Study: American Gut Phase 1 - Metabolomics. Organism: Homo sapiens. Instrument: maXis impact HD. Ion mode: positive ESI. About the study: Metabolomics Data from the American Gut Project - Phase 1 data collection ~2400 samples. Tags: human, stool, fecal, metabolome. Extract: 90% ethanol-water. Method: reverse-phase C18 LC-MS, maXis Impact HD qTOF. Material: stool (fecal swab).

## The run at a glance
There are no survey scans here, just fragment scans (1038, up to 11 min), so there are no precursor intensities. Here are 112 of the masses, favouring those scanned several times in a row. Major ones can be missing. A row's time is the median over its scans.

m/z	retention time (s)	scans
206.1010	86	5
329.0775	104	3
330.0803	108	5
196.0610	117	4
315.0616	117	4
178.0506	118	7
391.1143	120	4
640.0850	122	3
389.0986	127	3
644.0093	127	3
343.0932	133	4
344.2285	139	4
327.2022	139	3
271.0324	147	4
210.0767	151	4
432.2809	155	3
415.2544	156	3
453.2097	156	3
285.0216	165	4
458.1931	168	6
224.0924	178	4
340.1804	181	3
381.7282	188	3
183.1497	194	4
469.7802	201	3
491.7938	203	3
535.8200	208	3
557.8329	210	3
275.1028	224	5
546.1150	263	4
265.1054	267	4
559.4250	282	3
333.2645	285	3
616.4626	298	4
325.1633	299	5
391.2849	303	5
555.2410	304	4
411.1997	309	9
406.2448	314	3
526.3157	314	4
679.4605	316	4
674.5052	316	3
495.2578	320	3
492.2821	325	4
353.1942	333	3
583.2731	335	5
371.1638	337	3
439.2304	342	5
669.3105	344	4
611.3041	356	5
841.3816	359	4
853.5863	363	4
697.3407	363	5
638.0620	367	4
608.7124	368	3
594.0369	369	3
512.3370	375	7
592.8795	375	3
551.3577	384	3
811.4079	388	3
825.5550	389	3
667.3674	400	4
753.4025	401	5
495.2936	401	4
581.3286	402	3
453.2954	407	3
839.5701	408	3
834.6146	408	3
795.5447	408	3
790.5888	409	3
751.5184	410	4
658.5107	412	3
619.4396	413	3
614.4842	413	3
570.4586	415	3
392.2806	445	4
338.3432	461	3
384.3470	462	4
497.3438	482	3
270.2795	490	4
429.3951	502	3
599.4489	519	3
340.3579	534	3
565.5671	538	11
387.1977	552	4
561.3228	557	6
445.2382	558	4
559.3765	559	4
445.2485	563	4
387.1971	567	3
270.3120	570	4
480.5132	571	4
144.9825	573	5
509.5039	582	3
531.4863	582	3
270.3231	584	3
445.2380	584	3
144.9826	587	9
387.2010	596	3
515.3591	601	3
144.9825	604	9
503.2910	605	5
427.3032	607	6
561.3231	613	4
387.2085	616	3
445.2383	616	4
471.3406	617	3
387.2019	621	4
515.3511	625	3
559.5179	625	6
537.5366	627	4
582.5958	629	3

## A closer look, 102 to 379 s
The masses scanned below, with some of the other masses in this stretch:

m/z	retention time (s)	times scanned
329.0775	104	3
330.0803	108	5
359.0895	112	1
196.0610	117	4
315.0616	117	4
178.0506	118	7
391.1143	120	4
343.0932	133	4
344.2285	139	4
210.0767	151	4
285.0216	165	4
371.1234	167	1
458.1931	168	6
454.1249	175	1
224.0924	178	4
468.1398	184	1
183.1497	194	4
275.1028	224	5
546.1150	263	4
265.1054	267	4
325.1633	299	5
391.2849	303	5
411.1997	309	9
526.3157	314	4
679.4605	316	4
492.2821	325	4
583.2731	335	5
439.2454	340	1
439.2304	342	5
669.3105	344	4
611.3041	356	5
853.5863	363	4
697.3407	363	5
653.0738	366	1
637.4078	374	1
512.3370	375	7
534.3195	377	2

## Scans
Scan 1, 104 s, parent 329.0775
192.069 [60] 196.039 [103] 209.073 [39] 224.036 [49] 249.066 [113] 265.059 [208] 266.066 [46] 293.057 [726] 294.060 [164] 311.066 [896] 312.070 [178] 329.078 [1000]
Ion C16H13N2O6+, likely [M+H]+ of C16H12N2O6; structure open.
Possible structures for C16H12N2O6 [M+H]+ (probability):
- 11% Actinocin, Cc1c2oc3c(C)ccc(C(=O)O)c3nc-2c(C(=O)O)c(N)c1=O
- 89% not listed
Annotated peaks:
- 329.078 C16H13N2O6+ precursor
- 311.066 C16H11N2O5+ (loss of H2O)
- 265.059 C15H9N2O3+ (loss of CH2O2 + H2O)
- 249.066 C15H9N2O2+ (loss of CH4O4)

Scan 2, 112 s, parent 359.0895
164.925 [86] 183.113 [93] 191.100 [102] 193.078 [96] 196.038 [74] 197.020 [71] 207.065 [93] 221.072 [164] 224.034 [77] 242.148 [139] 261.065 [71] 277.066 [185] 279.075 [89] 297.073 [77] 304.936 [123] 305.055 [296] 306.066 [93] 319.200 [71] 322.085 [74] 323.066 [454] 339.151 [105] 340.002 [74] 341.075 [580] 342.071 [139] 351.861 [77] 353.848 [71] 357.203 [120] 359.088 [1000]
Best ion formula, uncertain: C20H16NaO5+.

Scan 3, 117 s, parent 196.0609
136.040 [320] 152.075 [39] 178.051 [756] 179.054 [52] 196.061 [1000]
[M+H]+ of N-Acetyl Mesalazine (C9H9NO4); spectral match. CC(=O)Nc1ccc(O)c(C(=O)O)c1.
Annotated peaks:
- 196.061 C9H10NO4+ precursor
- 136.040 C7H6NO2+ (loss of C2H4O2)

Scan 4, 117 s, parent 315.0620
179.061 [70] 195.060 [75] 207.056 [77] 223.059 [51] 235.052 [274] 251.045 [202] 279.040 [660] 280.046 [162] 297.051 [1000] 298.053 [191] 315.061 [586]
Ion C15H11N2O6+, likely [M+H]+ of C15H10N2O6; structure open.
Annotated peaks:
- 315.061 C15H11N2O6+ precursor
- 297.051 C15H9N2O5+ (loss of H2O)
- 179.061 C12H7N2+ (loss of C3H4O6)

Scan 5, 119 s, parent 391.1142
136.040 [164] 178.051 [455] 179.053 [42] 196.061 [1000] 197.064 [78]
Elutes with scan 3, and the two masses fit one molecule, C9H9NO4, as [M+H]+ there and [2M+H]+ here. That would make the ion C18H19N2O8+.
Annotated peaks:
- 196.061 C9H10NO4+ (loss of C9H9NO4)
- 136.040 C7H6NO2+

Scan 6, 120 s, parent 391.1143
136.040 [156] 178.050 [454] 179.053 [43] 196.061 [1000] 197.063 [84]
Elutes with scan 3, and the two masses fit one molecule, C9H9NO4, as [M+H]+ there and [2M+H]+ here. So this ion is probably C18H19N2O8+.
Annotated peaks:
- 196.061 C9H10NO4+ (loss of C9H9NO4)
- 178.050 C9H8NO3+
- 136.040 C7H6NO2+

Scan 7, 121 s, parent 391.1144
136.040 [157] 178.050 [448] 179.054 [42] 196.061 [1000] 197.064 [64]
Elutes with scan 3, and the two masses fit one molecule, C9H9NO4, as [M+H]+ there and [2M+H]+ here. So this ion is probably C18H19N2O8+.
Annotated peaks:
- 196.061 C9H10NO4+ (loss of C9H9NO4)
- 178.050 C9H8NO3+
- 136.040 C7H6NO2+

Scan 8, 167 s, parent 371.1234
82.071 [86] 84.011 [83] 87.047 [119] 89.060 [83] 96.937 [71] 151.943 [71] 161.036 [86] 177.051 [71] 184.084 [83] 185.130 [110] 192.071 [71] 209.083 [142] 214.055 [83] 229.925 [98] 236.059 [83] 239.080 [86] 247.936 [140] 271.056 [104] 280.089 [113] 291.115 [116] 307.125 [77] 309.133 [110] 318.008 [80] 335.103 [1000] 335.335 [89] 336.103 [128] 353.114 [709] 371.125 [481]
Best ion formula, uncertain: C19H19N2O6+.
Annotated peaks:
- 371.125 C19H19N2O6+ precursor
- 353.114 C19H17N2O5+ (loss of H2O)
- 335.103 C19H15N2O4+ (loss of 2 H2O)
- 239.080 C14H11N2O2+ (loss of C5H8O4)
- 209.083 C14H11NO+•
- 177.051 C5H9N2O5+ (loss of C14H10O)
- 89.060 C4H9O2+

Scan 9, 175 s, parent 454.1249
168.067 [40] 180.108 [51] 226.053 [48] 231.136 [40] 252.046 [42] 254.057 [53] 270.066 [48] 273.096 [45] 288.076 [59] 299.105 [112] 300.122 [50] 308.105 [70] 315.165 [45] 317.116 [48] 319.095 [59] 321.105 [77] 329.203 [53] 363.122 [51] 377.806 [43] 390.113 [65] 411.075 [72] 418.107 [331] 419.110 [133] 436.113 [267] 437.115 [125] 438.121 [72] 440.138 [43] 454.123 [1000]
Precursor loses H2O to 436.113. Ranked ion formulas (unconfirmed): C25H19F3NO4+ 0.20.

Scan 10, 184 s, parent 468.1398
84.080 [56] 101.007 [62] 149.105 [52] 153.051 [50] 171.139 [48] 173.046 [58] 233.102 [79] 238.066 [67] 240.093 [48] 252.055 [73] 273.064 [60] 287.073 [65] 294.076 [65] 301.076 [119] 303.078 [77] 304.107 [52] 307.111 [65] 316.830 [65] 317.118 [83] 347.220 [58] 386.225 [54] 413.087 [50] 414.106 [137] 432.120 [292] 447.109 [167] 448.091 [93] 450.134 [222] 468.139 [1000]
Precursor loses 3 H2O to 414.106. Low-mass fragments fit 84.080 C5H10N+. Commonly read as 84.080 (lysine or pipecolate immonium), though other structures fit.

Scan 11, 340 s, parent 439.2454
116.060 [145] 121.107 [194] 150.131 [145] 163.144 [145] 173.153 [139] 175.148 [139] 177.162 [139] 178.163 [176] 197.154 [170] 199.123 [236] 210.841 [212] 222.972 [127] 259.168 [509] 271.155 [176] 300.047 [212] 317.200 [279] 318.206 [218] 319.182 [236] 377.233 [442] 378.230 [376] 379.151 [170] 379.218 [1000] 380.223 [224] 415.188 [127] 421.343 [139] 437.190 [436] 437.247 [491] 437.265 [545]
Best ion formula, uncertain: C25H36NaO5+.

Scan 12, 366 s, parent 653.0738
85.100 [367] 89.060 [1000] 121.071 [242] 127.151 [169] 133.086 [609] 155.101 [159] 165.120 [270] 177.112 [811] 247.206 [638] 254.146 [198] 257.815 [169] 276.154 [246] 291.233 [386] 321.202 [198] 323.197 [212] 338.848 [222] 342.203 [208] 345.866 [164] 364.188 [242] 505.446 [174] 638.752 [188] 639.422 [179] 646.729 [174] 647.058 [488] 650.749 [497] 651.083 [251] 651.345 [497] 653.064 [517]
Low-mass fragments fit 89.060 C4H9O2+, 85.100 C6H13+. Commonly read as 89.060 (polyethylene glycol unit), though other structures fit.

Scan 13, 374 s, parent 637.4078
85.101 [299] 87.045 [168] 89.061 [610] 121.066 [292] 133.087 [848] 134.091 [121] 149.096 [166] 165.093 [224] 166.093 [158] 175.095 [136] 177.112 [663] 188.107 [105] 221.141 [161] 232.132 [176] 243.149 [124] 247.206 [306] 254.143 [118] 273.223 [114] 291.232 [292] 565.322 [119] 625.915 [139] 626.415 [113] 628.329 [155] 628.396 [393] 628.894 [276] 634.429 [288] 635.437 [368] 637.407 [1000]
Low-mass fragments fit 87.045 C4H7O2+, 85.101 C6H13+.

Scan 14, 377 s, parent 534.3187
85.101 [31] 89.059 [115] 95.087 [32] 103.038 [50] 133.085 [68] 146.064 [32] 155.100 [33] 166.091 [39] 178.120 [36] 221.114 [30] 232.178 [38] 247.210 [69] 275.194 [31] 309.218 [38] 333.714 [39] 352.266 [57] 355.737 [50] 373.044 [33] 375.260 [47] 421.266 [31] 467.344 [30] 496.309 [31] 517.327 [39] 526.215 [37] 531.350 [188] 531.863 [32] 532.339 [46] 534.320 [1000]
Ion formula C31H45NNaO5+; adduct and structure open. This ion alone may not settle the call.

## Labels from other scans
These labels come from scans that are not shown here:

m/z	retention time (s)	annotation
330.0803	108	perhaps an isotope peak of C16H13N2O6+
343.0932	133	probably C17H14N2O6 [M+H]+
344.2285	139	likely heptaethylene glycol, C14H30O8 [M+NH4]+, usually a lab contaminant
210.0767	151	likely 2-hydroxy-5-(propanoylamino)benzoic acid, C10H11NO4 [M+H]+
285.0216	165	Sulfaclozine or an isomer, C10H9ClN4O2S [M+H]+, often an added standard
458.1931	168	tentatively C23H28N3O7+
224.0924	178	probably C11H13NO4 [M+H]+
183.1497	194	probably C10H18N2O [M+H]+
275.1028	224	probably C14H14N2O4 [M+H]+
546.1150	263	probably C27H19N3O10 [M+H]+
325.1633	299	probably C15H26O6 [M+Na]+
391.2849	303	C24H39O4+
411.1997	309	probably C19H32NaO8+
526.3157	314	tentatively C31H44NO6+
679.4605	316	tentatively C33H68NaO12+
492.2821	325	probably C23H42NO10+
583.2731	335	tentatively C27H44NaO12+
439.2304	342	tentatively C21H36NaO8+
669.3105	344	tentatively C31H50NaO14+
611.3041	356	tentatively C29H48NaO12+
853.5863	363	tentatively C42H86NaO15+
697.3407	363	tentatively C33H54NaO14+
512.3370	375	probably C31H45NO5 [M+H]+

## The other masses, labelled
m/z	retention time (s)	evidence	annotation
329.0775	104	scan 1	probably C16H12N2O6 [M+H]+
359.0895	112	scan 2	tentatively C20H16NaO5+
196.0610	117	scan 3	putatively N-Acetyl Mesalazine, C9H9NO4 [M+H]+
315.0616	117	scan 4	probably C15H10N2O6 [M+H]+
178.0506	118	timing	probably [M+H-H2O]+ of the molecule that gives 196.0610 (putatively N-Acetyl Mesalazine)
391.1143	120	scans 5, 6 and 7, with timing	probably [2M+H]+ of the molecule that gives 196.0610 (putatively N-Acetyl Mesalazine)
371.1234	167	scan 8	tentatively C19H19N2O6+
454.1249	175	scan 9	not assigned
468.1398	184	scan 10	not assigned
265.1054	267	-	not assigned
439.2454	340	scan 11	tentatively C25H36NaO5+
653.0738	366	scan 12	not assigned
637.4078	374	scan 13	not assigned
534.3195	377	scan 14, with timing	probably [M+Na]+ of the molecule that gives 512.3370 (C31H45NO5)

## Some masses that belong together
- At 117 s, 3 masses probably come from one molecule, putatively N-Acetyl Mesalazine (C9H9NO4): 196.0610 [M+H]+, 178.0506 [M+H-H2O]+ and 391.1143 [2M+H]+.
- At 375 s, 2 masses probably come from one molecule, C31H45NO5: 512.3370 [M+H]+ and 534.3195 [M+Na]+.